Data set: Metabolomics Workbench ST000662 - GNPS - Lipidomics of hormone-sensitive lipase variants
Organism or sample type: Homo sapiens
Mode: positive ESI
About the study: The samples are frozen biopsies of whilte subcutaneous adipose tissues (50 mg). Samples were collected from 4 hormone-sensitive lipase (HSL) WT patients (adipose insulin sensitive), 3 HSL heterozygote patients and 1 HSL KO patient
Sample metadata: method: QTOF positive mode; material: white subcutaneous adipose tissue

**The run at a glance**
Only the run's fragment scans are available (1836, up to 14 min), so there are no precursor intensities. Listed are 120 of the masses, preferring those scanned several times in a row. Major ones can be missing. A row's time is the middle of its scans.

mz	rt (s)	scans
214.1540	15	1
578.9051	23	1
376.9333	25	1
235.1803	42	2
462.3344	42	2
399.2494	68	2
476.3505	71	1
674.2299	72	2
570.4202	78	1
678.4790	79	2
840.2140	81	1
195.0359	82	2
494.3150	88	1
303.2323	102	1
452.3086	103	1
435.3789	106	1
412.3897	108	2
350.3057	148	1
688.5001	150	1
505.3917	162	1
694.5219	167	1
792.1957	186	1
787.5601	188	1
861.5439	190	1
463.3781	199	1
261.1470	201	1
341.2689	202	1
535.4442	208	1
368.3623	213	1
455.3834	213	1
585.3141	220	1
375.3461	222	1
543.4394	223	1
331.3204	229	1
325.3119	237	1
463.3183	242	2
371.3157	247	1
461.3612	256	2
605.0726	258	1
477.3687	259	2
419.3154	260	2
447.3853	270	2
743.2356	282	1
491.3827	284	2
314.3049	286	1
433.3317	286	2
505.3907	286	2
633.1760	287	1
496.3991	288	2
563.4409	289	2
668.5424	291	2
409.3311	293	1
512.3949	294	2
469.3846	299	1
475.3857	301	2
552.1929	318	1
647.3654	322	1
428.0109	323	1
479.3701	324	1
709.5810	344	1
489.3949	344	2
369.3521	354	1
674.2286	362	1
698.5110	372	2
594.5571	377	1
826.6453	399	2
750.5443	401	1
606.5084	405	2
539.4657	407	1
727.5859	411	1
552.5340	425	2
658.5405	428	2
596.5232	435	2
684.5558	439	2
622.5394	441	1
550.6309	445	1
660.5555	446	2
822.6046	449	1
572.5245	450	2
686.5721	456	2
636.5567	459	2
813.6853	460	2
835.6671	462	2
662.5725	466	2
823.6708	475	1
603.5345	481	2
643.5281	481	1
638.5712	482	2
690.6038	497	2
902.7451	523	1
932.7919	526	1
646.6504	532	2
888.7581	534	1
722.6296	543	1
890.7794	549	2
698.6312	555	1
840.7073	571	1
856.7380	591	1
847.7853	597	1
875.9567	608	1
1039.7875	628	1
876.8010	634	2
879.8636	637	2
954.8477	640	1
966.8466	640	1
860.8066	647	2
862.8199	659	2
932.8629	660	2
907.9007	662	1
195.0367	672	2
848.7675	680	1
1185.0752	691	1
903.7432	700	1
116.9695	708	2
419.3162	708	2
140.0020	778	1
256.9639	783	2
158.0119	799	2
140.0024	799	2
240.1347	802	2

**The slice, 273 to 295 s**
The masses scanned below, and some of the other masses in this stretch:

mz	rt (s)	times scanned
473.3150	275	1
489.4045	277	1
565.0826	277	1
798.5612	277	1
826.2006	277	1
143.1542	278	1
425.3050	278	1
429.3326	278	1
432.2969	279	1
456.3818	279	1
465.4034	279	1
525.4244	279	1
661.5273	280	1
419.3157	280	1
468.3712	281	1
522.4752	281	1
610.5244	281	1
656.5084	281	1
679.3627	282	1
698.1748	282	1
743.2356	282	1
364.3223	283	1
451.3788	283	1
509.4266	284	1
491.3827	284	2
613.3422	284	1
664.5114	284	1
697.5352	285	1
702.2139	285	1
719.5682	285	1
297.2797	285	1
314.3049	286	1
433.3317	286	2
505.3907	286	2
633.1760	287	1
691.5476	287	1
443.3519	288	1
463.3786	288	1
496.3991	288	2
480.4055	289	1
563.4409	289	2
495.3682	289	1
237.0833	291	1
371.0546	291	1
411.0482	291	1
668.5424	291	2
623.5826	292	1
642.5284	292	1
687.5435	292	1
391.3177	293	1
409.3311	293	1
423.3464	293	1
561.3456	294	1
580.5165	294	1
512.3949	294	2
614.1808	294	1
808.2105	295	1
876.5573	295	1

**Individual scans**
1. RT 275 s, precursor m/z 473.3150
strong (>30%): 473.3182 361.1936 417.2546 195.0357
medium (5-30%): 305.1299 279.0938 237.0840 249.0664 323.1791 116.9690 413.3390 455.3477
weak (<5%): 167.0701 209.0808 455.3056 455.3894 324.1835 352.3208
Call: Ion C29H46O3P+, likely [M+H]+ of C29H45O3P; structure open. Confidence 0.77. Class: Benzene and substituted derivatives.
Annotated peaks:
- 473.3182 C29H46O3P+ precursor
- 417.2546 C25H38O3P+ (loss of C4H8)
- 361.1936 C21H30O3P+
- 323.1791 C18H28O3P+
- 305.1299 C17H22O3P+
Chance of each structure for C29H45O3P [M+H]+:
- bis(2,4-ditert-butylphenyl) methyl phosphite, COP(Oc1ccc(C(C)(C)C)cc1C(C)(C)C)Oc1ccc(C(C)(C)C)cc1C(C)(C)C (23%)
- CC(C)(C)c1ccc(OP(C)(=O)Oc2ccc(C(C)(C)C)cc2C(C)(C)C)c(C(C)(C)C)c1 (21%)
- none of these (56%)

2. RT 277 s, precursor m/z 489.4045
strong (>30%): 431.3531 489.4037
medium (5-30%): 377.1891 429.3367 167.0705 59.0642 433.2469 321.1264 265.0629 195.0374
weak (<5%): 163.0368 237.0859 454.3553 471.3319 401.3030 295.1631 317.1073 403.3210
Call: Ranked ion formulas (unconfirmed): C30H53N2O3+, score 0.18. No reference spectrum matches.

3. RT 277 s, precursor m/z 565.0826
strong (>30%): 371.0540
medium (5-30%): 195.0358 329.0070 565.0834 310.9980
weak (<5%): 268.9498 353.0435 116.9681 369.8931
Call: Ranked ion formulas (unconfirmed): C16H27N2O16P2+, score 0.28. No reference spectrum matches.

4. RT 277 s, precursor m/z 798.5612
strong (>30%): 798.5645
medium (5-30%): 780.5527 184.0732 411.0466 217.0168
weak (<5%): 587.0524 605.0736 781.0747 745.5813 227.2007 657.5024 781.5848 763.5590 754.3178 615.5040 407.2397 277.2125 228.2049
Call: Likely the lipid PC 36:4;O (C44H80NO9P, [M+H]+). Confidence 0.70.
Annotated peaks:
- 798.5645 C44H81NO9P+ precursor
- 780.5527 C44H79NO8P+ (loss of H2O)
- 657.5024 C41H70O4P+
- 227.2007 C14H27O2+
- 184.0732 C5H15NO4P+

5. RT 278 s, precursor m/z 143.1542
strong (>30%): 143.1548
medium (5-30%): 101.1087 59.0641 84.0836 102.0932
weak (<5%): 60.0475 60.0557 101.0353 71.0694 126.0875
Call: Tentative composition C8H19N2+. This spectrum alone may not be enough to confirm it.

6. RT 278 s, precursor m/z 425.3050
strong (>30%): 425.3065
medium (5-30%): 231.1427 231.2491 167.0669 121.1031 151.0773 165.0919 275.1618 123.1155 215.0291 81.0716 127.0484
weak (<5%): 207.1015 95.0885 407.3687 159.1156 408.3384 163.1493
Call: Tentative composition C28H41O3+.

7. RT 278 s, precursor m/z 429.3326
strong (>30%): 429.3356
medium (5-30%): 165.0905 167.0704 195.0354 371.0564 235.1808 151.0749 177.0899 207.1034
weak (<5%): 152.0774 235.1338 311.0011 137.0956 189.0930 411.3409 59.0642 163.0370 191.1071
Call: No formula scored well. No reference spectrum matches.

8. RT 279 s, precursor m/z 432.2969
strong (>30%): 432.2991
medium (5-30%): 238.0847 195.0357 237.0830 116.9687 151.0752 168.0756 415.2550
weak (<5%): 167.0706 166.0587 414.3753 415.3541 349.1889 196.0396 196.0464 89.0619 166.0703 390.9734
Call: Tentative composition C22H42NO7+. This spectrum alone may not be enough to confirm it.

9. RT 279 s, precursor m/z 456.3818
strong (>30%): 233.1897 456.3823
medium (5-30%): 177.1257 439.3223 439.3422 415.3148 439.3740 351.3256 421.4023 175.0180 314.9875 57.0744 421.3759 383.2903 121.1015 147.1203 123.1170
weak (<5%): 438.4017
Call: Low-mass fragments fit 123.1170 C9H15+, 121.1015 C9H13+. No formula scored well. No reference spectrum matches.

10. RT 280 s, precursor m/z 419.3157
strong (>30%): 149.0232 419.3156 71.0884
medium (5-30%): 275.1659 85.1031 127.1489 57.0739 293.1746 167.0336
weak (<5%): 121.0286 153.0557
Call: [M+H]+ of C26H42O4; probably Diisononyl phthalate, CC(C)CCCCCCOC(=O)c1ccccc1C(=O)OCCCCCCC(C)C or a near isomer. Confidence 0.88. Class: Benzene and substituted derivatives.
Annotated peaks:
- 419.3156 C26H43O4+ precursor
- 293.1746 C17H25O4+
- 275.1659 C17H23O3+
- 167.0336 C8H7O4+
- 149.0232 C8H5O3+
- 127.1489 C9H19+
Chance of each structure for C26H42O4 [M+H]+:
- Diisononyl phthalate, CC(C)CCCCCCOC(=O)c1ccccc1C(=O)OCCCCCCC(C)C (42%)
- Bis(3,5,5-trimethylhexyl) phthalate, CC(CCOC(=O)c1ccccc1C(=O)OCCC(C)CC(C)(C)C)CC(C)(C)C (8%)
- none of these (50%)

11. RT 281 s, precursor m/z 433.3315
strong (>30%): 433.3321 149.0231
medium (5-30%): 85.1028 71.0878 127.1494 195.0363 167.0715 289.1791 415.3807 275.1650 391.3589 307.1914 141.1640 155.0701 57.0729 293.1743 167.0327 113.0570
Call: Ion C27H45O4+, likely [M+H]+ of C27H44O4; structure open. Confidence 0.89. Class: Benzene and substituted derivatives. A better scan would help confirm this.
Annotated peaks:
- 433.3321 C27H45O4+ precursor
- 307.1914 C18H27O4+
- 293.1743 C17H25O4+
- 289.1791 C18H25O3+
- 275.1650 C17H23O3+
- 167.0715 C9H11O3+
- 155.0701 C8H11O3+
- 149.0231 C8H5O3+
- 141.1640 C10H21+
- 127.1494 C9H19+

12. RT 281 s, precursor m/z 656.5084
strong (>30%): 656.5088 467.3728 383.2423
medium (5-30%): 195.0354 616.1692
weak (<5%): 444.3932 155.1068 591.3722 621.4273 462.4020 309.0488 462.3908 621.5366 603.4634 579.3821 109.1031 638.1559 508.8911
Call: Tentative composition C37H70NO8+.
Annotated peaks:
- 656.5088 C37H70NO8+ precursor
- 467.3728 C28H51O5+
- 383.2423 C21H35O6+
- 155.1068 C9H15O2+

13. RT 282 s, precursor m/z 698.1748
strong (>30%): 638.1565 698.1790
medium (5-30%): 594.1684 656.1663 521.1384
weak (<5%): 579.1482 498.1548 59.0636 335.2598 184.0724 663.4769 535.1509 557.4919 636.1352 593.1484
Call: Neutral losses: C2H2O to 656.1663, C2H4O2 to 638.1565. No formula scored well. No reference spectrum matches.

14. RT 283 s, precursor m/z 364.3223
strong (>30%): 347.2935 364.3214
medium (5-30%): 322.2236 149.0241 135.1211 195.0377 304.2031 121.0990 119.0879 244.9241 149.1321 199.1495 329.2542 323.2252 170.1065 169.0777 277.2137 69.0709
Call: Tentative composition C23H42NO2+.

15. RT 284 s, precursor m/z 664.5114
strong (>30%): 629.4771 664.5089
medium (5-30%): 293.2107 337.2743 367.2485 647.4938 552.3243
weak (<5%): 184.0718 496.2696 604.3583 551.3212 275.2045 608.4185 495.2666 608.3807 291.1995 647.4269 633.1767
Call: Neutral losses: H2O + NH3 to 629.4771. Ranked ion formulas (unconfirmed): C39H70NO7+, score 0.11. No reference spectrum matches.

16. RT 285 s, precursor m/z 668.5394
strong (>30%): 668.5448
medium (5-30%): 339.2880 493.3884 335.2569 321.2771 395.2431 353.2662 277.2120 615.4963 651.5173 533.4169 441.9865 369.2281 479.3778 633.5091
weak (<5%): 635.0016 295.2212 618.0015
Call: No formula scored well. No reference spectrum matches.

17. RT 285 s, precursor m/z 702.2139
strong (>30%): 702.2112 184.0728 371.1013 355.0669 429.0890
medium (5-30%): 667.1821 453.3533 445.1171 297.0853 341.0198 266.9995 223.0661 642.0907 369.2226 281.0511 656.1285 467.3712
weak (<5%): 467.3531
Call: Likely siloxane background ion. Confidence 0.95.

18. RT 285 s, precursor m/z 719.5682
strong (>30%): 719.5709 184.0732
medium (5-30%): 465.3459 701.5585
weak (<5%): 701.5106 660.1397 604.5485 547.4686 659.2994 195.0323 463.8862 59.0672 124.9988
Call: Ion C39H80N2O7P+, likely [M+H]+ of C39H79N2O7P; structure open. Confidence 0.90.
Annotated peaks:
- 719.5709 C39H80N2O7P+ precursor
- 701.5585 C39H78N2O6P+ (loss of H2O)
- 465.3459 C23H50N2O5P+
- 184.0732 C5H15NO4P+

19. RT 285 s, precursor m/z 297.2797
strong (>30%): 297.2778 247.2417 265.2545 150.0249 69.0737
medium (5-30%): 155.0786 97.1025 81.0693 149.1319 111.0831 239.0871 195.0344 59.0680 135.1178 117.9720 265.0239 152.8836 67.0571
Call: Likely the lipid FA 18:1 methyl ester (C19H36O2, [M+H]+).

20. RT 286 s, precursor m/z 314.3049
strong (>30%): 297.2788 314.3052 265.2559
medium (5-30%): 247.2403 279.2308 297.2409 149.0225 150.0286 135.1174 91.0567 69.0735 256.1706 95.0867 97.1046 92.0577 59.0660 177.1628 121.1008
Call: Tentative composition C19H40NO2+. Another ion of the same compound would help confirm this.

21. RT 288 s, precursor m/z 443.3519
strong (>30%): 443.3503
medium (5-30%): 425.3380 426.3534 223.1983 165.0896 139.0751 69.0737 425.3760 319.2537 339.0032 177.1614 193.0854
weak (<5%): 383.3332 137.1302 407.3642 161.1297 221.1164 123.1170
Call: Composition C29H47O3+; not identified further.

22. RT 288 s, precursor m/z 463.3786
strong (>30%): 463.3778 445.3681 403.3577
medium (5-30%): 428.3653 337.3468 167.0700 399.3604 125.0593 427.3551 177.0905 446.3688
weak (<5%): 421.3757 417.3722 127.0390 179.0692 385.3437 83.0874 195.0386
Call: Composition C29H51O4+; not identified further. A better scan would help confirm this. Confidence 0.94.
Annotated peaks:
- 463.3778 C29H51O4+ precursor
- 445.3681 C29H49O3+ (loss of H2O)
- 428.3653 C29H48O2+•
- 417.3722 C28H49O2+ (loss of CH2O2)
- 403.3577 C27H47O2+ (loss of C2H4O2)
- 337.3468 C23H45O+
- 177.0905 C11H13O2+
- 167.0700 C9H11O3+
- 127.0390 C6H7O3+
- 125.0593 C7H9O2+

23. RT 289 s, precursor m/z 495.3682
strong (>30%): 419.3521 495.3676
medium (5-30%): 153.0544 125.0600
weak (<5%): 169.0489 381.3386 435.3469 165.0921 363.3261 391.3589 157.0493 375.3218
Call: Tentative composition C29H51O6+. A better scan would help confirm this. Confidence 0.74.
Annotated peaks:
- 495.3676 C29H51O6+ precursor
- 419.3521 C27H47O3+ (loss of C2H4O3)
- 153.0544 C8H9O3+
- 125.0600 C7H9O2+

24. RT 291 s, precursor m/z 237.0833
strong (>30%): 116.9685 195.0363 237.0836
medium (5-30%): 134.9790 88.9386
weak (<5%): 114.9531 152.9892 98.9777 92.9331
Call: Likely inorganic or metal-containing ion. Confidence 0.93.

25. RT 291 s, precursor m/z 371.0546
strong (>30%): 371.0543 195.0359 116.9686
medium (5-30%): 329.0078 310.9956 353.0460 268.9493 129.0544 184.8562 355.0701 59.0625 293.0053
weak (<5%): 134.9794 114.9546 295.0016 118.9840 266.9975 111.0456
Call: Likely metal adduct ion. Confidence 0.78.

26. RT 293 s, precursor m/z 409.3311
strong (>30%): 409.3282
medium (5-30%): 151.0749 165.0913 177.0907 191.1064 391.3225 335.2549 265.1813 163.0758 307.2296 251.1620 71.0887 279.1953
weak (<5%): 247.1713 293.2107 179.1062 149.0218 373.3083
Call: Neutral losses: H2O to 391.3225. Ranked ion formulas (unconfirmed): C25H45O4+, score 0.92. Assuming C25H45O4+: fragments: 391.3225 C25H43O3+, 293.2107 C18H29O3+, 279.1953 C17H27O3+, 265.1813 C16H25O3+, 191.1064 C12H15O2+, 179.1062 C11H15O2+, 177.0907 C11H13O2+, 165.0913 C10H13O2+, 163.0758 C10H11O2+, 151.0749 C9H11O2+. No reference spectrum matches.

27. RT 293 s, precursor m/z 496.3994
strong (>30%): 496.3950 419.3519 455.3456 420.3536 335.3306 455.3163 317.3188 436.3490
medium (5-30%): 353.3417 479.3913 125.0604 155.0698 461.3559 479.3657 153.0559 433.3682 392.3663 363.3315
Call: Low-mass fragments fit 153.0559 C8H9O3+, 125.0604 C7H9O2+. No formula scored well. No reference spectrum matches.

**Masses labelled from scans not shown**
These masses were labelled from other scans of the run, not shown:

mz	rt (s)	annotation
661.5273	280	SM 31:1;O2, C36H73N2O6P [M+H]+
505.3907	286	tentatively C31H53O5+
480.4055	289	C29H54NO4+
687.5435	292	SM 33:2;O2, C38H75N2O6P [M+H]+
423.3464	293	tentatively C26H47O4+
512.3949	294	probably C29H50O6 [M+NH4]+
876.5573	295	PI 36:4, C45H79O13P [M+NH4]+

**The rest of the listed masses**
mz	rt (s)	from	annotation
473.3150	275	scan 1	probably C29H45O3P [M+H]+
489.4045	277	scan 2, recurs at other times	unassigned (perhaps background, or a peak's tail)
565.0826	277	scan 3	unassigned
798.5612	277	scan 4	likely PC 36:4;O, C44H80NO9P [M+H]+
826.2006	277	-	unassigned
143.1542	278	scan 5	tentatively C8H19N2+
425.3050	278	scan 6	tentatively C28H41O3+
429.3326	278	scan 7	unassigned
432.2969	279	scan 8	tentatively C22H42NO7+
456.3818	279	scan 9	unassigned
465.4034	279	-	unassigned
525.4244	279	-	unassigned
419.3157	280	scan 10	likely Diisononyl phthalate or an isomer, C26H42O4 [M+H]+, usually a lab contaminant
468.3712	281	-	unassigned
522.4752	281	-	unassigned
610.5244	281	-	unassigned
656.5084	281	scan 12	tentatively C37H70NO8+
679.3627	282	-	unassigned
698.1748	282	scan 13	unassigned
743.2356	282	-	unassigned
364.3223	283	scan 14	tentatively C23H42NO2+
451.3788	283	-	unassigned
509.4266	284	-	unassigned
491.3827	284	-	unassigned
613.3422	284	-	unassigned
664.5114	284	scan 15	unassigned
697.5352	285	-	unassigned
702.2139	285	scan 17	probably a siloxane background ion
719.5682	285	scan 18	probably C39H79N2O7P [M+H]+
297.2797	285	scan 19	likely FA 18:1 methyl ester, C19H36O2 [M+H]+
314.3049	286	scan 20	tentatively C19H40NO2+
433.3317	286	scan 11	probably C27H44O4 [M+H]+
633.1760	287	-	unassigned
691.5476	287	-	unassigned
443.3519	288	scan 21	probably C29H47O3+
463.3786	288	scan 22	probably C29H51O4+
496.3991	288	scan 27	unassigned
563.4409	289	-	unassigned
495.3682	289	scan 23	tentatively C29H51O6+
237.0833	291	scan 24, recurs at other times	probably an inorganic or metal-containing ion (perhaps background, or a peak's tail)
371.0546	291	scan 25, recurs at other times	probably a metal adduct ion (perhaps background, or a peak's tail)
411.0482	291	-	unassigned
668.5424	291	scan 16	unassigned
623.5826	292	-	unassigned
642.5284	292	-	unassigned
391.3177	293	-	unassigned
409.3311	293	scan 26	unassigned
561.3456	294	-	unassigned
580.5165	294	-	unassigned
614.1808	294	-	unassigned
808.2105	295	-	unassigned